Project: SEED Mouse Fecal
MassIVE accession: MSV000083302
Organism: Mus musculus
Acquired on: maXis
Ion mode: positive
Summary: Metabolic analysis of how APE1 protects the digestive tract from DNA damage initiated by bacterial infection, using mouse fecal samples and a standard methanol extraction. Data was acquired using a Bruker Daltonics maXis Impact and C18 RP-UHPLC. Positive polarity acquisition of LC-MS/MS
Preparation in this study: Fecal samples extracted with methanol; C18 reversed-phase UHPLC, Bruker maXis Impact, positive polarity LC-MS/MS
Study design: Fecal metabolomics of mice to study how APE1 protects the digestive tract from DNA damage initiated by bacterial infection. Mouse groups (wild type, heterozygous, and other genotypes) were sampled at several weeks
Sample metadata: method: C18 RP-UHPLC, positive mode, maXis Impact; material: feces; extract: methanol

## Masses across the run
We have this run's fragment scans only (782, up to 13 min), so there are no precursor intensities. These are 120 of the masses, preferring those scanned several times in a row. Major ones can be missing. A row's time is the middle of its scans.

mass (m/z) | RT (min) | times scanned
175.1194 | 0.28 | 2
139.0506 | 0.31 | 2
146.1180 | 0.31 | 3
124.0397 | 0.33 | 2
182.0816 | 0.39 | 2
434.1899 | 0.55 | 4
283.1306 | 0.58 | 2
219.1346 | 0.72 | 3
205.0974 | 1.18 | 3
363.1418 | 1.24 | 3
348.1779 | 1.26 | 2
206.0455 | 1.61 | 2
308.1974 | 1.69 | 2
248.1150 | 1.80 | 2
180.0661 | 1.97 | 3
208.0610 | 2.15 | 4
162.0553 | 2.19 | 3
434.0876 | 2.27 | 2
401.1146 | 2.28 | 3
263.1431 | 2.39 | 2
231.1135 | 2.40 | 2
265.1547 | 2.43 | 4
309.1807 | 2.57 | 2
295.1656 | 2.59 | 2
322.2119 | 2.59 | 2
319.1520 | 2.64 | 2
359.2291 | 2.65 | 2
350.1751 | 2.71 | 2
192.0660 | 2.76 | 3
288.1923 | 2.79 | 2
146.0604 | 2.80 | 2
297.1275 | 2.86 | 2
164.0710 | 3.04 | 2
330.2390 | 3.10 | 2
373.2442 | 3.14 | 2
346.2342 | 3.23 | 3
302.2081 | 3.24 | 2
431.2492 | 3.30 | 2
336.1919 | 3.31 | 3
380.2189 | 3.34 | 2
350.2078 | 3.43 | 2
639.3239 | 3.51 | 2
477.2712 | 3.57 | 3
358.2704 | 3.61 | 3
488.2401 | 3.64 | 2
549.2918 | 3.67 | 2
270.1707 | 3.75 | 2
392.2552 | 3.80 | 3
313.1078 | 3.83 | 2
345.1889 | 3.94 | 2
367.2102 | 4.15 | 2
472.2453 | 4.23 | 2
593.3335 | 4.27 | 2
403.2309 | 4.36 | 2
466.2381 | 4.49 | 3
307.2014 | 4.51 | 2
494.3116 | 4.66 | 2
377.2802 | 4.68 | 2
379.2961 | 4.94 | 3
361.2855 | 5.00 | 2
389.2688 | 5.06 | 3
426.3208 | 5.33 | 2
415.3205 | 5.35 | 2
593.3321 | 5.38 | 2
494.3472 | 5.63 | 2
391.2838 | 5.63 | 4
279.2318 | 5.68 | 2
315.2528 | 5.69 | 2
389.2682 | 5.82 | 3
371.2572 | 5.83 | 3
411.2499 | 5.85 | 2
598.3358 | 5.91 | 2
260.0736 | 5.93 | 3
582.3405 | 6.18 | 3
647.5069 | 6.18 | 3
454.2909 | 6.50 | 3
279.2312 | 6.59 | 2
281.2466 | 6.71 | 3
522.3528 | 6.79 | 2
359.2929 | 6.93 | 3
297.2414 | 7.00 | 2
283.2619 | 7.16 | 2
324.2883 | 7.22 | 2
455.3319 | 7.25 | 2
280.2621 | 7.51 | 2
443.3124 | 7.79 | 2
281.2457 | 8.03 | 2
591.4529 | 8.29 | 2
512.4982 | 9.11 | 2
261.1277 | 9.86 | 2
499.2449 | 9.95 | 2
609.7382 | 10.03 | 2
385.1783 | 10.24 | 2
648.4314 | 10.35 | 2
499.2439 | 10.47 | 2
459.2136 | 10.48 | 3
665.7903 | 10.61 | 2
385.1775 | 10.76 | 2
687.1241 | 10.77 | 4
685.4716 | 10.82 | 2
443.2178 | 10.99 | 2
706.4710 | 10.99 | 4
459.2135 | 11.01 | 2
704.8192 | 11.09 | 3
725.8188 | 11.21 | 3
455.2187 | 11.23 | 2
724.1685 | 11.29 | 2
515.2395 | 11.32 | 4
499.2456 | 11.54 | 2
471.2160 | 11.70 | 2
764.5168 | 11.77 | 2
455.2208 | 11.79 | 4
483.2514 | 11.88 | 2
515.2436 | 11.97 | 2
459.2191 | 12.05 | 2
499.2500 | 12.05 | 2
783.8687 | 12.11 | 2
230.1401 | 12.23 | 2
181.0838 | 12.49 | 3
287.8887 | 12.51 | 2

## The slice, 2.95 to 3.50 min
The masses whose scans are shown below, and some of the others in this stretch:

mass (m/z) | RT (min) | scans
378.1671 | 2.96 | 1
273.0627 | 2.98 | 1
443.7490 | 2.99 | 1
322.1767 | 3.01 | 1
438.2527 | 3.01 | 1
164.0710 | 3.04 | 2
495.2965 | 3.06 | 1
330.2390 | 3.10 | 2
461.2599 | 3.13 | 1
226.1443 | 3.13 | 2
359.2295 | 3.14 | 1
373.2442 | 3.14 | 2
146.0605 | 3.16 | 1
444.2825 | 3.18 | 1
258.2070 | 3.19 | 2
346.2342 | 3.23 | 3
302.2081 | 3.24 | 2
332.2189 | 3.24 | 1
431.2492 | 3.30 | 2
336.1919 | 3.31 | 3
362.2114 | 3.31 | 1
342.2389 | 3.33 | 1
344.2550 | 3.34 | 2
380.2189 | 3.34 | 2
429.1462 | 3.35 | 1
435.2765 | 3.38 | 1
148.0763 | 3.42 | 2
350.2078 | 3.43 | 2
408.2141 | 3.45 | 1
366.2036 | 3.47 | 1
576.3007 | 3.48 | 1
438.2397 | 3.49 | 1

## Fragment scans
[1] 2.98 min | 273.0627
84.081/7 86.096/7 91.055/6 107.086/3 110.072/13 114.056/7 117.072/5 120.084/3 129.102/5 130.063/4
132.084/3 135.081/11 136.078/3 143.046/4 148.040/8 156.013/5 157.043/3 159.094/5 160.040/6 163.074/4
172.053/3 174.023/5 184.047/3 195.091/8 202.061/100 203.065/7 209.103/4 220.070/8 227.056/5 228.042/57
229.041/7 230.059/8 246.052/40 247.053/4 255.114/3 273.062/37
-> C12H9N4O4+; most likely C12H8N4O4 as [M+H]+. No structure assigned. Class: Pteridines and derivatives.
Assigned peaks: 117.072: C9H9+ | 148.040: C8H6NO2+ | 160.040: C9H6NO2+ | 202.061: C10H8N3O2+ loss of C2HNO2 | 227.056: C11H7N4O2+ loss of CH2O2 | 228.042: C11H6N3O3+ loss of CH3NO | 230.059: C11H8N3O3+ loss of HNCO | 246.052: C11H8N3O4+ loss of HCN | 273.062: precursor
Chance of each structure for C12H8N4O4 [M+H]+: 10-methyl-2,4-dioxobenzo[g]pteridine-7-carboxylic acid, Cn1c2nc(=O)[nH]c(=O)c-2nc2cc(C(=O)O)ccc21, p=0.25 | 7-methyl-2,4-dioxo-1H-benzo[g]pteridine-8-carboxylic acid, Cc1cc2nc3c(=O)[nH]c(=O)[nH]c3nc2cc1C(=O)O, p=0.18 | 8-methyl-2,4-dioxo-1H-benzo[g]pteridine-7-carboxylic acid, Cc1cc2nc3[nH]c(=O)[nH]c(=O)c3nc2cc1C(=O)O, p=0.11 | 4-(2,6-dioxo-3,5-dihydropurin-8-yl)benzoic acid, O=C1NC(=O)C2N=C(c3ccc(C(=O)O)cc3)N=C2N1, p=0.05 | something else, p=0.41

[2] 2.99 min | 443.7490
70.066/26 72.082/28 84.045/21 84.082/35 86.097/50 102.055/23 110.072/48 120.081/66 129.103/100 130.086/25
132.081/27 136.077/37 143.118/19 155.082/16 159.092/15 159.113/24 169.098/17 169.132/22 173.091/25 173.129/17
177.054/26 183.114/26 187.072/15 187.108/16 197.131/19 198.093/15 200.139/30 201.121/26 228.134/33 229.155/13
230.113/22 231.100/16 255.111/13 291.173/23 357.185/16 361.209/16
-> By mass alone: 102.055 C4H8NO2+, 86.097 C5H12N+, 84.082 C5H10N+, 84.045 C4H6NO+, 72.082 C4H10N+, 70.066 C4H8N+. Possible markers: 86.097 (leucine or isoleucine immonium), 84.082 (lysine or pipecolate immonium), 84.045 (glutamate or glutamine fragment).

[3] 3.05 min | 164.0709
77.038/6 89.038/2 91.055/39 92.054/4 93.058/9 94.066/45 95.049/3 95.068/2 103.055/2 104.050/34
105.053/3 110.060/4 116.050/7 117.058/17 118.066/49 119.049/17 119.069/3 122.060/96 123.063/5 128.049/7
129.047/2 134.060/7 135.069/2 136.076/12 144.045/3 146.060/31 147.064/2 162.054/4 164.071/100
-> The ion is C9H10NO2+.
Assigned peaks: 77.038: C6H5+ loss of C3H5NO2 | 91.055: C7H7+ loss of C2H3NO2 | 94.066: C6H8N+ loss of C3H2O2 | 104.050: C7H6N+ loss of C2H4O2 | 110.060: C6H8NO+ loss of C3H2O | 116.050: C8H6N+ loss of CH4O2 | 118.066: C8H8N+ loss of CH2O2 | 119.049: C8H7O+ loss of CH3NO | 122.060: C7H8NO+ loss of C2H2O | 128.049: C9H6N+ loss of 2 H2O | 134.060: C8H8NO+ loss of CH2O | 136.076: C8H10NO+ loss of CO | 146.060: C9H8NO+ loss of H2O | 164.071: precursor

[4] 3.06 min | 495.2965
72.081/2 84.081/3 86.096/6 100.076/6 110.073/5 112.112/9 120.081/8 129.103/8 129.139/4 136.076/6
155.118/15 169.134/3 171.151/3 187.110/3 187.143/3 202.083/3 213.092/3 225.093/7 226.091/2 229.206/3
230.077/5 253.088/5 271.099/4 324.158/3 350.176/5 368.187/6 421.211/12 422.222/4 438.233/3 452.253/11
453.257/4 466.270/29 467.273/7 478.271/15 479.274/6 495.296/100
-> C28H39N4O4+; most likely C28H38N4O4 as [M+H]+. No structure assigned.
Assigned peaks: 72.081: C4H10N+ | 84.081: C5H10N+ | 86.096: C5H12N+ | 100.076: C5H10NO+ | 112.112: C7H14N+ | 120.081: C8H10N+ | 129.103: C6H13N2O+ | 129.139: C7H17N2+ | 136.076: C8H10NO+ | 155.118: C8H15N2O+ | 169.134: C9H17N2O+ | 171.151: C9H19N2O+ | 187.110: C8H15N2O3+ | 187.143: C9H19N2O2+ | 202.083: C7H12N3O4+ | 213.092: C14H13O2+ | 225.093: C15H13O2+ | 253.088: C16H13O3+ | 324.158: C20H22NO3+ | 350.176: C22H24NO3+ | 368.187: C22H26NO4+ | 421.211: C25H29N2O4+ loss of C3H10N2 | 452.253: C26H34N3O4+ loss of C2H5N | 466.270: C27H36N3O4+ loss of CH3N | 478.271: C28H36N3O4+ loss of NH3 | 495.296: precursor
Chance of each structure for C28H38N4O4 [M+H]+: O=C1CC2NCCCNCCCCN(CCCN1)C(=O)CCc1ccc(O)c(c1)Oc1ccc2cc1 (in silico), p=0.14 | O=C1CC2NCCCNCCCCN(CCCN1)C(=O)C(Cc1ccc(O)cc1)c1cc2ccc1O (in silico), p=0.03 | something else, p=0.83

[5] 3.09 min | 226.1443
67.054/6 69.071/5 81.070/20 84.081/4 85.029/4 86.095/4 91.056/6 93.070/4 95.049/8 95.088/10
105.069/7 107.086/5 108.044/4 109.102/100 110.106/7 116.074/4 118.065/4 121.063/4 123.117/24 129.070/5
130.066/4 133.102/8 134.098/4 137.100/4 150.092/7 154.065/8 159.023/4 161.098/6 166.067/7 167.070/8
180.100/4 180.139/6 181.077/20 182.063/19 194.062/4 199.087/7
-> The ion is C12H20NO3+.
Assigned peaks: 67.054: C5H7+ | 69.071: C5H9+ | 81.070: C6H9+ | 84.081: C5H10N+ | 85.029: C4H5O2+ | 86.095: C5H12N+ | 91.056: C7H7+ | 93.070: C7H9+ | 95.049: C6H7O+ | 105.069: C8H9+ | 107.086: C8H11+ | 108.044: C6H6NO+ | 109.102: C8H13+ | 123.117: C9H15+ | 129.070: C10H9+ | 130.066: C9H8N+ | 133.102: C10H13+ loss of C2H7NO3 | 150.092: C9H12NO+ loss of C3H8O2 | 161.098: C11H13O+ | 167.070: C9H11O3+ loss of C3H9N | 180.139: C11H18NO+ loss of CH2O2

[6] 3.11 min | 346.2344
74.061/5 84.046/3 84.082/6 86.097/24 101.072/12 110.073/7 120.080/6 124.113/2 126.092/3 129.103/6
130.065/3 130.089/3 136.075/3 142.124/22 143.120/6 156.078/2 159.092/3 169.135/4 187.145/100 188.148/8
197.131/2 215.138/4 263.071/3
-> C16H32N3O5+; most likely C16H31N3O5 as [M+H]+. No structure assigned.
Assigned peaks: 74.061: C3H8NO+ | 84.082: C5H10N+ | 86.097: C5H12N+ | 101.072: C4H9N2O+ | 120.080: C8H10N+ | 129.103: C6H13N2O+ | 142.124: C8H16NO+ | 143.120: C7H15N2O+ | 187.145: C9H19N2O2+
Chance of each structure for C16H31N3O5 [M+H]+: Thr-Ile-Leu, CCC(C)C(NC(=O)C(N)C(C)O)C(=O)NC(CC(C)C)C(=O)O, p=0.10 | Thr-Ile-Ile, CCC(C)C(NC(=O)C(NC(=O)C(N)C(C)O)C(C)CC)C(=O)O, p=0.08 | Thr-Leu-Ile, CCC(C)C(NC(=O)C(CC(C)C)NC(=O)C(N)C(C)O)C(=O)O, p=0.05 | Thr-Leu-Leu, CC(C)CC(NC(=O)C(CC(C)C)NC(=O)C(N)C(C)O)C(=O)O, p=0.04 | something else, p=0.73

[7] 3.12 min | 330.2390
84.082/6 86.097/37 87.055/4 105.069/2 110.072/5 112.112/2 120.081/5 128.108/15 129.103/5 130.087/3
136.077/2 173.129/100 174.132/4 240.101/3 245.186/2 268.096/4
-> C16H32N3O4+; most likely C16H31N3O4 as [M+H]+. No structure assigned.
Assigned peaks: 84.082: C5H10N+ | 86.097: C5H12N+ | 110.072: C5H8N3+ | 120.081: C8H10N+ | 128.108: C7H14NO+ | 129.103: C6H13N2O+ | 173.129: C8H17N2O2+

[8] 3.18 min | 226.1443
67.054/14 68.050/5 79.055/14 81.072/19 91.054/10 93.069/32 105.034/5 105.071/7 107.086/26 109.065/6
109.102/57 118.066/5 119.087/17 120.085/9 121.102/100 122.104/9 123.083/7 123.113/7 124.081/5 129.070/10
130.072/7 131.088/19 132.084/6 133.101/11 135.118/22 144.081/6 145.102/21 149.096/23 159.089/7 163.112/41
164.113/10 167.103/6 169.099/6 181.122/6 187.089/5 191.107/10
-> The ion is C12H20NO3+.
Assigned peaks: 67.054: C5H7+ | 79.055: C6H7+ | 81.072: C6H9+ | 91.054: C7H7+ | 93.069: C7H9+ | 105.034: C7H5O+ | 105.071: C8H9+ | 107.086: C8H11+ | 109.065: C7H9O+ | 109.102: C8H13+ | 119.087: C9H11+ | 121.102: C9H13+ | 129.070: C10H9+ | 133.101: C10H13+ loss of C2H7NO3 | 135.118: C10H15+ loss of C2H5NO3 | 145.102: C11H13+ | 149.096: C10H13O+ loss of C2H7NO2 | 163.112: C11H15O+ loss of CH5NO2 | 181.122: C11H17O2+ loss of CH3NO | 191.107: C12H15O2+ loss of H2O + NH3

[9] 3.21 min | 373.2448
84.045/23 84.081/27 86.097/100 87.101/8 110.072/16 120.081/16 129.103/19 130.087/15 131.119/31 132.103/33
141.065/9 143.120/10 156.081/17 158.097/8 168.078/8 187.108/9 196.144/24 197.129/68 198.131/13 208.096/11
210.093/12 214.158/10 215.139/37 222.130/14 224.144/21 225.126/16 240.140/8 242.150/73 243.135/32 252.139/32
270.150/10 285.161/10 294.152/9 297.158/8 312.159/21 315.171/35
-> C17H33N4O5+; most likely C17H32N4O5 as [M+H]+. No structure assigned.
Assigned peaks: 84.045: C4H6NO+ | 84.081: C5H10N+ | 86.097: C5H12N+ | 110.072: C5H8N3+ | 120.081: C8H10N+ | 129.103: C6H13N2O+ | 130.087: C6H12NO2+ | 131.119: C6H15N2O+ | 132.103: C6H14NO2+ | 141.065: C6H9N2O2+ | 143.120: C7H15N2O+ | 156.081: C11H10N+ | 158.097: C11H12N+ | 168.078: C7H10N3O2+ | 187.108: C8H15N2O3+ | 196.144: C10H18N3O+ | 197.129: C10H17N2O2+ | 215.139: C10H19N2O3+ | 224.144: C16H18N+ | 240.140: C16H18NO+ | 242.150: C11H20N3O3+ | 243.135: C11H19N2O4+

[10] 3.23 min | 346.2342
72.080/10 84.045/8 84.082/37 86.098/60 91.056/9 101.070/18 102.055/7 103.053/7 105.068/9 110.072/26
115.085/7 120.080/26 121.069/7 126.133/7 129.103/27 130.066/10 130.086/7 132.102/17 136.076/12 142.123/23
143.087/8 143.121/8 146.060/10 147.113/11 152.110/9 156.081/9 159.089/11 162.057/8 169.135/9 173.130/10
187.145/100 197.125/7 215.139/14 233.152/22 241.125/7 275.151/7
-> C16H32N3O5+; most likely C16H31N3O5 as [M+H]+. No structure assigned.
Assigned peaks: 72.080: C4H10N+ | 84.045: C4H6NO+ | 84.082: C5H10N+ | 86.098: C5H12N+ | 91.056: C7H7+ | 101.070: C4H9N2O+ | 102.055: C4H8NO2+ | 103.053: C8H7+ | 105.068: C8H9+ | 110.072: C5H8N3+ | 115.085: C5H11N2O+ | 120.080: C8H10N+ | 129.103: C6H13N2O+ | 130.066: C9H8N+ | 130.086: C6H12NO2+ | 132.102: C6H14NO2+ | 136.076: C8H10NO+ | 142.123: C8H16NO+ | 143.087: C11H11+ | 146.060: C9H8NO+ | 147.113: C6H15N2O2+ | 156.081: C11H10N+ | 162.057: C9H8NO2+ | 169.135: C9H17N2O+ | 173.130: C8H17N2O2+ | 187.145: C9H19N2O2+ | 215.139: C10H19N2O3+
Chance of each structure for C16H31N3O5 [M+H]+: Thr-Ile-Ile, CCC(C)C(NC(=O)C(NC(=O)C(N)C(C)O)C(C)CC)C(=O)O, p=0.29 | Thr-Leu-Ile, CCC(C)C(NC(=O)C(CC(C)C)NC(=O)C(N)C(C)O)C(=O)O, p=0.13 | Thr-Ile-Leu, CCC(C)C(NC(=O)C(N)C(C)O)C(=O)NC(CC(C)C)C(=O)O, p=0.10 | Ile-Thr-Ile, CCC(C)C(N)C(=O)NC(C(=O)NC(C(=O)O)C(C)CC)C(C)O, p=0.06 | something else, p=0.42

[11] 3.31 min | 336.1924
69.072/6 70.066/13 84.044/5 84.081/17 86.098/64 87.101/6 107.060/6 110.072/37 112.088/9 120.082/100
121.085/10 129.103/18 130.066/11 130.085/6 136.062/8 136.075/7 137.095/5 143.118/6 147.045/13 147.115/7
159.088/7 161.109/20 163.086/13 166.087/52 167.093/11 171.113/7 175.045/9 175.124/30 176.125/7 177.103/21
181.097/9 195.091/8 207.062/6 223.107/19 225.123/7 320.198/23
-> C17H26N3O4+; most likely C17H25N3O4 as [M+H]+. No structure assigned.
Assigned peaks: 70.066: C4H8N+ | 84.044: C4H6NO+ | 84.081: C5H10N+ | 86.098: C5H12N+ | 107.060: C6H7N2+ | 110.072: C5H8N3+ | 112.088: C5H10N3+ | 120.082: C8H10N+ | 129.103: C6H13N2O+ | 130.066: C9H8N+ | 130.085: C6H12NO2+ | 136.062: C4H10NO4+ | 136.075: C8H10NO+ | 143.118: C7H15N2O+ | 147.045: C9H7O2+ | 147.115: C6H15N2O2+ | 161.109: C10H13N2+ | 163.086: C9H11N2O+ | 166.087: C9H12NO2+ | 171.113: C8H15N2O2+ | 175.124: C11H15N2+ | 177.103: C10H13N2O+ | 181.097: C9H13N2O2+ | 223.107: C11H15N2O3+ | 225.123: C11H17N2O3+
Chance of each structure for C17H25N3O4 [M+H]+: Leu-Gly-Phe, CC(C)CC(N)C(=O)NCC(=O)NC(Cc1ccccc1)C(=O)O, p=0.23 | Gly-Leu-Phe, CC(C)CC(NC(=O)CN)C(=O)NC(Cc1ccccc1)C(=O)O, p=0.22 | Ile-Gly-Phe, CCC(C)C(N)C(=O)NCC(=O)NC(Cc1ccccc1)C(=O)O, p=0.05 | Gly-Ile-Phe, CCC(C)C(NC(=O)CN)C(=O)NC(Cc1ccccc1)C(=O)O, p=0.03 | something else, p=0.47

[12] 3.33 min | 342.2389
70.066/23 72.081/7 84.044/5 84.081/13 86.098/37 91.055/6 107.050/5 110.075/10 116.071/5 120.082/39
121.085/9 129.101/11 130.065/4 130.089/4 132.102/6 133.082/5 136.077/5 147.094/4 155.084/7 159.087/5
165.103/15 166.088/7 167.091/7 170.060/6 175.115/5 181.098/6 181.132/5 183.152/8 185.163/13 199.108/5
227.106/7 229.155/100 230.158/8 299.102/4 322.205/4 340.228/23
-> C17H32N3O4+; most likely C17H31N3O4 as [M+H]+. No structure assigned.
Assigned peaks: 70.066: C4H8N+ | 72.081: C4H10N+ | 84.044: C4H6NO+ | 84.081: C5H10N+ | 86.098: C5H12N+ | 91.055: C7H7+ | 107.050: C7H7O+ | 116.071: C5H10NO2+ | 120.082: C8H10N+ | 129.101: C6H13N2O+ | 130.065: C9H8N+ | 132.102: C6H14NO2+ | 136.077: C8H10NO+ | 155.084: C12H11+ | 165.103: C9H13N2O+ | 166.088: C9H12NO2+ | 170.060: C11H8NO+ | 181.098: C9H13N2O2+ | 181.132: C10H17N2O+ | 183.152: C10H19N2O+ | 185.163: C10H21N2O+ | 199.108: C9H15N2O3+ | 229.155: C11H21N2O3+
Chance of each structure for C17H31N3O4 [M+H]+: diprotin A, CCC(C)C(N)C(=O)N1CCCC1C(=O)NC(C(=O)O)C(C)CC, p=0.10 | something else, p=0.90

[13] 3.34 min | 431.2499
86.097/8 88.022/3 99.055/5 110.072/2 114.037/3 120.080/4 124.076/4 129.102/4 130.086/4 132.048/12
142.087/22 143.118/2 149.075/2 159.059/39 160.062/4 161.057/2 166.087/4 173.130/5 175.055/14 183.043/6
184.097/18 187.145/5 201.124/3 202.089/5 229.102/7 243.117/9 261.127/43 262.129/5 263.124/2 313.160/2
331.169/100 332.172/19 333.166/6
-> C19H35N4O7+; most likely C19H34N4O7 as [M+H]+. No structure assigned. This scan alone may not settle the call.
Assigned peaks: 86.097: C5H12N+ | 99.055: C4H7N2O+ | 124.076: C7H10NO+ | 129.102: C6H13N2O+ | 142.087: C7H12NO2+ | 173.130: C8H17N2O2+ | 184.097: C9H14NO3+ | 187.145: C9H19N2O2+ | 202.089: C12H12NO2+ | 243.117: C7H19N2O7+ | 331.169: C18H23N2O4+ | 333.166: C14H25N2O7+ loss of C5H10N2

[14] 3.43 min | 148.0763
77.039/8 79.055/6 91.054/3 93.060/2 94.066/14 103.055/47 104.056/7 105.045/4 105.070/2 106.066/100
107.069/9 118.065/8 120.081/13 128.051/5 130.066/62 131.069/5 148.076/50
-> Likely O=C1CCc2ccccc2N1 (C9H9NO, [M+H]+).
Assigned peaks: 77.039: C6H5+ phenyl | 79.055: C6H7+ loss of C3H3NO | 94.066: C6H8N+ loss of C3H2O | 103.055: C8H7+ loss of CH3NO | 106.066: C7H8N+ loss of C2H2O | 118.065: C8H8N+ loss of CH2O | 120.081: C8H10N+ loss of CO | 130.066: C9H8N+ loss of H2O | 148.076: precursor
Chance of each structure for C9H9NO [M+H]+: O=C1CCc2ccccc2N1, p=0.82 | something else, p=0.18

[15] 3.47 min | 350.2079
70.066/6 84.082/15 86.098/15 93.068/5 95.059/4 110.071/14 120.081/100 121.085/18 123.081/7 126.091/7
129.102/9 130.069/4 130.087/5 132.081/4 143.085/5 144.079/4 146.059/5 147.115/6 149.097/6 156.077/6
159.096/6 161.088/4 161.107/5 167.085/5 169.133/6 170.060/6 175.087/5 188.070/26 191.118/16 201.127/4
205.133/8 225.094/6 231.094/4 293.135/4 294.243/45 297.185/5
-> C18H28N3O4+; most likely C18H27N3O4 as [M+H]+. No structure assigned. This scan alone may not settle the call.
Assigned peaks: 70.066: C4H8N+ | 84.082: C5H10N+ | 86.098: C5H12N+ | 93.068: C7H9+ | 95.059: C5H7N2+ | 110.071: C5H8N3+ | 120.081: C8H10N+ | 123.081: C8H11O+ | 126.091: C7H12NO+ | 129.102: C6H13N2O+ | 130.087: C6H12NO2+ | 132.081: C9H10N+ | 143.085: C11H11+ | 146.059: C9H8NO+ | 147.115: C11H15+ | 149.097: C10H13O+ | 156.077: C6H10N3O2+ | 161.107: C10H13N2+ | 167.085: C13H11+ | 169.133: C9H17N2O+ | 170.060: C11H8NO+ | 175.087: C10H11N2O+ | 188.070: C11H10NO2+ | 191.118: C11H15N2O+ | 201.127: C14H17O+ | 205.133: C12H17N2O+ | 225.094: C15H13O2+
Chance of each structure for C18H27N3O4 [M+H]+: Ala-Leu-Phe, CC(C)CC(NC(=O)C(C)N)C(=O)NC(Cc1ccccc1)C(=O)O, p=0.08 | Leu-Ala-Phe, CC(C)CC(N)C(=O)NC(C)C(=O)NC(Cc1ccccc1)C(=O)O, p=0.06 | Ala-Phe-Leu, CC(C)CC(NC(=O)C(Cc1ccccc1)NC(=O)C(C)N)C(=O)O, p=0.04 | Ala-Ile-Phe, CCC(C)C(NC(=O)C(C)N)C(=O)NC(Cc1ccccc1)C(=O)O, p=0.03 | something else, p=0.79

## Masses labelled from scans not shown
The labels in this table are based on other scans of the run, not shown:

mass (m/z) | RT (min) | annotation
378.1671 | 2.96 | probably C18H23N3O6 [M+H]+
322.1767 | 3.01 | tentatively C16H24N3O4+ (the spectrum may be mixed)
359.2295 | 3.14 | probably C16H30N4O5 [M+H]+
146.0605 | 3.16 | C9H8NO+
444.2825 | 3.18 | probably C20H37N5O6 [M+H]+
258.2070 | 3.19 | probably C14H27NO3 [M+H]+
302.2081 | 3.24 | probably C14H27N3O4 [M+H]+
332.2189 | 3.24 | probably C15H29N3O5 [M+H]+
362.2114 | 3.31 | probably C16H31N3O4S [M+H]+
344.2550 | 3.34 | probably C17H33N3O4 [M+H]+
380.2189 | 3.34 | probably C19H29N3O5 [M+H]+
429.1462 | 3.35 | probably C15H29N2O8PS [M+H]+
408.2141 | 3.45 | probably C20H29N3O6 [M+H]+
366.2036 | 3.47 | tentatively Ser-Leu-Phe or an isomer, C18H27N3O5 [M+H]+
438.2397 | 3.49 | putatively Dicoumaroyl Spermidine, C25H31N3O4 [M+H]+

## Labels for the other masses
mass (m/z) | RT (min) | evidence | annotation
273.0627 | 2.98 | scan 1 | probably C12H8N4O4 [M+H]+
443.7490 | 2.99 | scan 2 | no label
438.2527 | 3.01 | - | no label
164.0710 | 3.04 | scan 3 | C9H10NO2+
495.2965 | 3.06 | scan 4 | probably C28H38N4O4 [M+H]+
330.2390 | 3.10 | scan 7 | probably C16H31N3O4 [M+H]+
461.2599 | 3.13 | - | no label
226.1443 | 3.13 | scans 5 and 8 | C12H20NO3+
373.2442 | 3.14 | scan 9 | probably C17H32N4O5 [M+H]+
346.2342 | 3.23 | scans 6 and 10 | probably C16H31N3O5 [M+H]+
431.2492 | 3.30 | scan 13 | probably C19H34N4O7 [M+H]+
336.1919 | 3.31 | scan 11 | probably C17H25N3O4 [M+H]+
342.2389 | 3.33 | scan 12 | probably C17H31N3O4 [M+H]+
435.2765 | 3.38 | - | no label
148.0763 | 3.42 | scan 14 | likely O=C1CCc2ccccc2N1, C9H9NO [M+H]+
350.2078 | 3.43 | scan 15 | probably C18H27N3O4 [M+H]+
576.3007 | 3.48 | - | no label